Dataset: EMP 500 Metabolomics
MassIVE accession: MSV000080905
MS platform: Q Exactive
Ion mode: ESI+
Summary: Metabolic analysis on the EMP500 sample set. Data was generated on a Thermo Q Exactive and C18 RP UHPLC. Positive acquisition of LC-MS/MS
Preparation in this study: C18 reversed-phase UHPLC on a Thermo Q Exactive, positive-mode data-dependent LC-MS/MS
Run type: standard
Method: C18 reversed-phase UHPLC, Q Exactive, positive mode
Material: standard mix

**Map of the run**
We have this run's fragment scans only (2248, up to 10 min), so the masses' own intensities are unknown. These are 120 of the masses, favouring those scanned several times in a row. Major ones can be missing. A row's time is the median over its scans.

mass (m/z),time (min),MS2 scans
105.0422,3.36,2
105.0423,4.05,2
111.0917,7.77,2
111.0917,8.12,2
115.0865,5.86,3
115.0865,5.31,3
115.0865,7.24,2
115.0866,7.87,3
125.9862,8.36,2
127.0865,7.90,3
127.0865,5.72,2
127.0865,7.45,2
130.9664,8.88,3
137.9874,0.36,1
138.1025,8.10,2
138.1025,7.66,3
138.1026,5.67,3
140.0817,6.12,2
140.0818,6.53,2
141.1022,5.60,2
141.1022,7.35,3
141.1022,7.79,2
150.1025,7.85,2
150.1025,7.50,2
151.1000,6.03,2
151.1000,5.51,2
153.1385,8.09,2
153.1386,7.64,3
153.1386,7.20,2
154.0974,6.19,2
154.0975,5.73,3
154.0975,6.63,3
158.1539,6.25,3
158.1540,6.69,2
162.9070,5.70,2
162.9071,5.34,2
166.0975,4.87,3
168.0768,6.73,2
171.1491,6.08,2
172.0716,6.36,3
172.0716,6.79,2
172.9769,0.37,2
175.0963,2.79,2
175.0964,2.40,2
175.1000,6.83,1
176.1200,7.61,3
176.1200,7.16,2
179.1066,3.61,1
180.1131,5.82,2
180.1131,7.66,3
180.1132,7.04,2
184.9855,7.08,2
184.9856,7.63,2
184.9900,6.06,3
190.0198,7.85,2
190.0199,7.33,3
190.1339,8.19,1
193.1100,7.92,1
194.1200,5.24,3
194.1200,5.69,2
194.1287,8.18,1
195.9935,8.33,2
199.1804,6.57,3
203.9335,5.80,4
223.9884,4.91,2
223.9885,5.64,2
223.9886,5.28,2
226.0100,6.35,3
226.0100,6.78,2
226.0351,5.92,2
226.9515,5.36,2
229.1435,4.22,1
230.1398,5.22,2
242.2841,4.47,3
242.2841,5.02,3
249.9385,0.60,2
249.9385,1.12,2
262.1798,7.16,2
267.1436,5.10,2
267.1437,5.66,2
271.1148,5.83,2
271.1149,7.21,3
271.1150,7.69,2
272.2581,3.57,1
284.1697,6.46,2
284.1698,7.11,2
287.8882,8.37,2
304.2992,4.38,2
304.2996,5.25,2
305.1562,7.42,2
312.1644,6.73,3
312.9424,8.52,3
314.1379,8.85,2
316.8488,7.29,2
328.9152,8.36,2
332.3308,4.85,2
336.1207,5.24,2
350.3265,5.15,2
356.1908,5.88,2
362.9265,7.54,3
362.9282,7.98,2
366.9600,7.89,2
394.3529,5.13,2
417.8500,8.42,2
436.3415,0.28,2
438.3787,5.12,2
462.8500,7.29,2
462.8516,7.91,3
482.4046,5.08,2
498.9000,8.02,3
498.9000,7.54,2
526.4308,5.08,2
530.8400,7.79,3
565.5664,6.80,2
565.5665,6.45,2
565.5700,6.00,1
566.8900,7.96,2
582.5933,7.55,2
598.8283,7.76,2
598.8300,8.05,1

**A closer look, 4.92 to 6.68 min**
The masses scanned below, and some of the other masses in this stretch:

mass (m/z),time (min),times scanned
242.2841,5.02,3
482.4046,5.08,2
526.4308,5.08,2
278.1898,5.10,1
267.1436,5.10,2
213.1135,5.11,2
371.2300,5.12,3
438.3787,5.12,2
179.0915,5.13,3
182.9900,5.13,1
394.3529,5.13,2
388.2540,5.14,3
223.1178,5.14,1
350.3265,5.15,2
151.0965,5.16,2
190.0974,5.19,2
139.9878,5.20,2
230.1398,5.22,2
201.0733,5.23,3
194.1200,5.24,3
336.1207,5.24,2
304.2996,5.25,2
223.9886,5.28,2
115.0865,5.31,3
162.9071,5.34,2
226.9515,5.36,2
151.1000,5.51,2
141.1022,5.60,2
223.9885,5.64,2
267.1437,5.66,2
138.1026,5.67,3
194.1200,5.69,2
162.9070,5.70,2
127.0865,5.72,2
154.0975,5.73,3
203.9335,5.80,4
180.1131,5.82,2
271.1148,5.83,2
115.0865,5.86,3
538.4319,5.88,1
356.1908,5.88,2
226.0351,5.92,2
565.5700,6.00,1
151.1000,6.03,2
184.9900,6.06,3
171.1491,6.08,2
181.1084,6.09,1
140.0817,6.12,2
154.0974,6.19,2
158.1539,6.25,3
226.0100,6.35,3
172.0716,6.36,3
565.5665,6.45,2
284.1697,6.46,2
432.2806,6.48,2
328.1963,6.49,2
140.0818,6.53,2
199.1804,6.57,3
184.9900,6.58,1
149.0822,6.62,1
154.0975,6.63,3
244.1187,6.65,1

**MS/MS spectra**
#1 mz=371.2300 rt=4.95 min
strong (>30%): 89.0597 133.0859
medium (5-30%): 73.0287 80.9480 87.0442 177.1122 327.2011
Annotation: Small ions: 133.0859 C6H13O3+, 89.0597 C4H9O2+, 87.0442 C4H7O2+, 73.0287 C3H5O2+. Possible markers: 133.0859 (polyethylene glycol unit), 89.0597 (polyethylene glycol unit). No formula scored well. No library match.

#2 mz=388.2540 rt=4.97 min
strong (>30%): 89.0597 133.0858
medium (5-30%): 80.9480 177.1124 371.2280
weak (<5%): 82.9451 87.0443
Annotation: Neutral losses: NH3 to 371.2280. Likely Octaethylene glycol, OCCOCCOCCOCCOCCOCCOCCOCCO (C16H34O9, [M+NH4]+). Class: Organooxygen compounds.
Structure candidates for C16H34O9 [M+NH4]+, most likely first: Octaethylene glycol, OCCOCCOCCOCCOCCOCCOCCOCCO, p=0.90; not listed, p=0.10

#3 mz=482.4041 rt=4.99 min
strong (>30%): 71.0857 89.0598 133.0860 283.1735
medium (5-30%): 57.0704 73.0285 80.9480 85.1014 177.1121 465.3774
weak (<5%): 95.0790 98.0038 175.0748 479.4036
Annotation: C25H56NO7+; most likely C25H52O7 as [M+NH4]+. No structure assigned. Class: Organooxygen compounds.
Structure candidates for C25H52O7 [M+NH4]+, most likely first: CCCCCCCCCCCCCOCCOCCOCCOCCOCCOCCO, p=0.28; CCCCCCCCCCCC(C)OCCOCCOCCOCCOCCOCCO (in silico), p=0.06; not listed, p=0.66

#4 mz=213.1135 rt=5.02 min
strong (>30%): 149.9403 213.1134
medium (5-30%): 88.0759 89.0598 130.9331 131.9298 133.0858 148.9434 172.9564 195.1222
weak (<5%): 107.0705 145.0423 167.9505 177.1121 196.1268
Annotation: Reads as inorganic or metal-containing ion. A better scan would help confirm this.

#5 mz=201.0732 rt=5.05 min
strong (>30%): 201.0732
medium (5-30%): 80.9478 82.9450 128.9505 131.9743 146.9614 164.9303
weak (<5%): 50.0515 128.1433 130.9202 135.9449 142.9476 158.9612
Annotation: Reads as inorganic or metal-containing ion.

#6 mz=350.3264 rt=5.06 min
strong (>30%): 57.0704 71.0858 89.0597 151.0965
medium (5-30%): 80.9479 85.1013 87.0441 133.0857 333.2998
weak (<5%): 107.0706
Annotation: Tentatively 2-[2-(2-tridecoxyethoxy)ethoxy]ethanol, CCCCCCCCCCCCCOCCOCCOCCO or a related isomer (C19H40O4, [M+NH4]+). Class: Organooxygen compounds.

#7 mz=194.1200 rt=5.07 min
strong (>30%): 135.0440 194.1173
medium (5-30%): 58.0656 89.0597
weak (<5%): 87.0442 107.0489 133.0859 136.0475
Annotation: C11H16NO2+; most likely C11H15NO2 as [M+H]+. No structure assigned.
Structure candidates for C11H15NO2 [M+H]+, most likely first: Butyl 4-aminobenzoate, CCCCOC(=O)c1ccc(N)cc1, p=0.20; pentyl pyridine-4-carboxylate, CCCCCOC(=O)c1ccncc1, p=0.04; not listed, p=0.76

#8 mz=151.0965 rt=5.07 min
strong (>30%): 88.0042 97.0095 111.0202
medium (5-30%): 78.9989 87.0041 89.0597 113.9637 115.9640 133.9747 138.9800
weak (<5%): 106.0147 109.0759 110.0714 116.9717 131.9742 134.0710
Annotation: Composition C6H15O4+; not identified further. Some main peaks are unassigned, so the spectrum may be mixed.

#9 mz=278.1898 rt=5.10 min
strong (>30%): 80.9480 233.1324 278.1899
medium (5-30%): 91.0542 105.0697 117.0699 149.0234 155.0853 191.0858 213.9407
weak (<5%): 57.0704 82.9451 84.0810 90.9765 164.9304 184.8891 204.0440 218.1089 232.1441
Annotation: Neutral losses: C2H7N to 233.1324. Composition C20H24N+; not identified further. Class: Dibenzocycloheptenes.

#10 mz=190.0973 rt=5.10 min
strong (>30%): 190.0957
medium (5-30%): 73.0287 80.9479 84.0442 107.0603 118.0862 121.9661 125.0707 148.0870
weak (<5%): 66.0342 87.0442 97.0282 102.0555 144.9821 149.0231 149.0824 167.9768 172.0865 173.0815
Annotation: Neutral losses: H2O to 172.0865, C2H2O to 148.0870. Small ions: 172.0865 C10H10N3+, 149.0824 C7H9N4+, 148.0870 C8H10N3+, 107.0603 C6H7N2+, 84.0442 C4H6NO+. Possible markers: 84.0442 (glutamate or glutamine fragment). No formula scored well. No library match.

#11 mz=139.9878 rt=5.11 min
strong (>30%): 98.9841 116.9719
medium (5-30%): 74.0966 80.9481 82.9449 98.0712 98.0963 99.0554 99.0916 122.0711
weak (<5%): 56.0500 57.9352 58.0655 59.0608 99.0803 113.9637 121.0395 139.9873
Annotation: Reads as inorganic or metal-containing ion. A better scan would help confirm this.

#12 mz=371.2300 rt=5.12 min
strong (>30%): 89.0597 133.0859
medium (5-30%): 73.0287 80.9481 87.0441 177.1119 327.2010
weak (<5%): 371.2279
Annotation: Small ions: 133.0859 C6H13O3+, 89.0597 C4H9O2+, 87.0441 C4H7O2+, 73.0287 C3H5O2+. Possible markers: 133.0859 (polyethylene glycol unit), 89.0597 (polyethylene glycol unit). No formula scored well. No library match.

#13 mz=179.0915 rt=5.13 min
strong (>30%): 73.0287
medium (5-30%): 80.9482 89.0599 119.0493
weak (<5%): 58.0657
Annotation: Small ions: 89.0599 C4H9O2+, 73.0287 C3H5O2+. Tentative formulas, best first: C7H15O5+, score 0.28. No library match.

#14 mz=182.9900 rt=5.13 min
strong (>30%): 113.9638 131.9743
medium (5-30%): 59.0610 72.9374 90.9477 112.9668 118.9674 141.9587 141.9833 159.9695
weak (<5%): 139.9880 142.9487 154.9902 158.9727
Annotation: Reads as inorganic or metal-containing ion.

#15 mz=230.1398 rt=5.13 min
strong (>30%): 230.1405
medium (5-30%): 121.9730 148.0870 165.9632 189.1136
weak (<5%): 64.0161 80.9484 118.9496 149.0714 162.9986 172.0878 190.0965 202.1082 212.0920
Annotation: Neutral losses: C2H4 to 202.1082. Composition C12H16N5+; not identified further. A better scan would help confirm this.

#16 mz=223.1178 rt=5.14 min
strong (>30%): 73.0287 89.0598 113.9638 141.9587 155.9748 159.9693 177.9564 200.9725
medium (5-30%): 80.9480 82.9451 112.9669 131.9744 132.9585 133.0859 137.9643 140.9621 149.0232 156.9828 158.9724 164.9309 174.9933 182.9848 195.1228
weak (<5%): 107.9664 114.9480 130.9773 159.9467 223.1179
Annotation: Neutral losses: CO to 195.1228. C9H19O6+; most likely C9H18O6 as [M+H]+. No structure assigned. Some main peaks are unassigned, so the spectrum may be mixed.

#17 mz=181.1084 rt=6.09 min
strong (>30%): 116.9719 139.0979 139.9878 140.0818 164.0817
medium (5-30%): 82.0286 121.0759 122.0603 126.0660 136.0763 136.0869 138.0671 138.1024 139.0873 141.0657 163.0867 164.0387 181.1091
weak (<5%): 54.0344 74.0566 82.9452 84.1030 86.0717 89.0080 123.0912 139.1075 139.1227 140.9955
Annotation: Composition C8H13N4O+; not identified further.

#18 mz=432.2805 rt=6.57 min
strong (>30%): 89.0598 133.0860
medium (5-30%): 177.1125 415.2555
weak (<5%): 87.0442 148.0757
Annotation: Neutral losses: NH3 to 415.2555. Likely Nonaethylene glycol, OCCOCCOCCOCCOCCOCCOCCOCCOCCO (C18H38O10, [M+NH4]+). Class: Organooxygen compounds.
Structure candidates for C18H38O10 [M+NH4]+, most likely first: Nonaethylene glycol, OCCOCCOCCOCCOCCOCCOCCOCCOCCO, p=0.88; not listed, p=0.12

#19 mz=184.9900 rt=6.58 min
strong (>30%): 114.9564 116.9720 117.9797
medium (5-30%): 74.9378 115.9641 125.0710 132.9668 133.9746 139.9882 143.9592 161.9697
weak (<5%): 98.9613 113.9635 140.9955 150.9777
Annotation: Reads as inorganic or metal-containing ion.

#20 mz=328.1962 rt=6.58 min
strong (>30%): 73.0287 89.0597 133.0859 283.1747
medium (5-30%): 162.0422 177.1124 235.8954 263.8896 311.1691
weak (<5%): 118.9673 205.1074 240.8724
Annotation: Neutral losses: CH3NO to 283.1747. Likely O=COCCOCCOCCOCCOCCOCCO (C13H26O8, [M+NH4]+). Class: Carboxylic acids and derivatives.
Structure candidates for C13H26O8 [M+NH4]+, most likely first: O=COCCOCCOCCOCCOCCOCCO, p=0.74; not listed, p=0.26

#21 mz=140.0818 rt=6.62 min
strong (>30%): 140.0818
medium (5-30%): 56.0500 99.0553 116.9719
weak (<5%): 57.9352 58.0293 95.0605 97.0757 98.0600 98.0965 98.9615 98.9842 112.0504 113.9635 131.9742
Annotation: Composition C6H10N3O+; not identified further.

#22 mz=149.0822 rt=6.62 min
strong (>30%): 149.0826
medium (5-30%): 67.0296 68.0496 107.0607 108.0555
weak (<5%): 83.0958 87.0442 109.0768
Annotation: Best ion formula, uncertain: C7H9N4+.

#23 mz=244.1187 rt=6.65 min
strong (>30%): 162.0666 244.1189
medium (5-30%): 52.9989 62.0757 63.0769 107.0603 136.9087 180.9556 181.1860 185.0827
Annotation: Small ions: 107.0603 C6H7N2+. Tentative formulas, best first: C12H14N5O+, score 0.44. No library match.

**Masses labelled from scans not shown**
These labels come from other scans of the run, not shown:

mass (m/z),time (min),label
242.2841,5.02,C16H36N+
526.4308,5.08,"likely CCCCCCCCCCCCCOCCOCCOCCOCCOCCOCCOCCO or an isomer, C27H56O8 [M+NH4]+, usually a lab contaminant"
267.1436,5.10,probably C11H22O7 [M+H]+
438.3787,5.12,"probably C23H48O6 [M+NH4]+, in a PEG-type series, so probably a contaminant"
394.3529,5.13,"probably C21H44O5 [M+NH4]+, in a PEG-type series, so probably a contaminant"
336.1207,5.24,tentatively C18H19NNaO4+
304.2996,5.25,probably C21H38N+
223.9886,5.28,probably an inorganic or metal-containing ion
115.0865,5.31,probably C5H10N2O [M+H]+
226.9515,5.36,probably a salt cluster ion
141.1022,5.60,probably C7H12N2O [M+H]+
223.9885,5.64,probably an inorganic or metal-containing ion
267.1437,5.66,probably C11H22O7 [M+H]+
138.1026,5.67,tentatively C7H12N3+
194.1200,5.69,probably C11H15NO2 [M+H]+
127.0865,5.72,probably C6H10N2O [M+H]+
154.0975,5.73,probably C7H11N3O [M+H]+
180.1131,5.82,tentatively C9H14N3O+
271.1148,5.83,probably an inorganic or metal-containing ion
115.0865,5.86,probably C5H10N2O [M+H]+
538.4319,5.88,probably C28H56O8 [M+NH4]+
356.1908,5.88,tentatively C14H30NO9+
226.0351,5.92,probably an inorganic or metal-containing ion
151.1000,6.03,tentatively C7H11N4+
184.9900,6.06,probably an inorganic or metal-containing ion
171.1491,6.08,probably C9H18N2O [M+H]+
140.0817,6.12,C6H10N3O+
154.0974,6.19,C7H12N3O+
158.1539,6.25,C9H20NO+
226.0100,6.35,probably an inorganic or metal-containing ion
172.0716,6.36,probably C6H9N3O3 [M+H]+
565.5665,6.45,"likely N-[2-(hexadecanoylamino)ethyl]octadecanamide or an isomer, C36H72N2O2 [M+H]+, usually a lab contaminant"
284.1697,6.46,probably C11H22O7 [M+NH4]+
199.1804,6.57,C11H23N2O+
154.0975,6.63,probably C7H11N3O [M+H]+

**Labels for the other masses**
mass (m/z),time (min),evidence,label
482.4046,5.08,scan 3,"probably C25H52O7 [M+NH4]+, in a PEG-type series, so probably a contaminant"
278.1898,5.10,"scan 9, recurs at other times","C20H24N+ (perhaps background, or a peak's tail)"
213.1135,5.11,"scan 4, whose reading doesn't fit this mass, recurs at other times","unlabelled (perhaps background, or a peak's tail)"
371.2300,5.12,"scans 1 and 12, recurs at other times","unlabelled (perhaps background, or a peak's tail)"
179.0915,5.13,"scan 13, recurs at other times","unlabelled (perhaps background, or a peak's tail)"
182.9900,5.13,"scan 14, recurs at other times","probably an inorganic or metal-containing ion (perhaps background, or a peak's tail)"
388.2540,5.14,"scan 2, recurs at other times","likely Octaethylene glycol, C16H34O9 [M+NH4]+, usually a lab contaminant (perhaps background, or a peak's tail)"
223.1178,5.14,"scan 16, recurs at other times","probably C9H18O6 [M+H]+ (the spectrum may be mixed) (perhaps background, or a peak's tail)"
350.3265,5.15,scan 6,"tentatively 2-[2-(2-tridecoxyethoxy)ethoxy]ethanol or an isomer, C19H40O4 [M+NH4]+, usually a lab contaminant"
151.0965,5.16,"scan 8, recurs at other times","probably C6H15O4+ (the spectrum may be mixed) (perhaps background, or a peak's tail)"
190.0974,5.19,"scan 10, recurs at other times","unlabelled (perhaps background, or a peak's tail)"
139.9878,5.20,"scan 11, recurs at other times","probably an inorganic or metal-containing ion (perhaps background, or a peak's tail)"
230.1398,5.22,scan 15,probably C12H16N5+
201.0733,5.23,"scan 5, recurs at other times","probably an inorganic or metal-containing ion (perhaps background, or a peak's tail)"
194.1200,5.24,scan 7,probably C11H15NO2 [M+H]+
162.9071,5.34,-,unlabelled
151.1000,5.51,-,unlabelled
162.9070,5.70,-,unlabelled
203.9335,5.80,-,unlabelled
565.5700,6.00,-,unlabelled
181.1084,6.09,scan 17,C8H13N4O+
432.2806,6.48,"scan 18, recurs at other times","likely Nonaethylene glycol, C18H38O10 [M+NH4]+, usually a lab contaminant (perhaps background, or a peak's tail)"
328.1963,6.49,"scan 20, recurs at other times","likely O=COCCOCCOCCOCCOCCOCCO, C13H26O8 [M+NH4]+, usually a lab contaminant (perhaps background, or a peak's tail)"
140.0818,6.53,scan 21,C6H10N3O+
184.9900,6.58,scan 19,probably an inorganic or metal-containing ion
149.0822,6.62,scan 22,tentatively C7H9N4+
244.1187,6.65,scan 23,unlabelled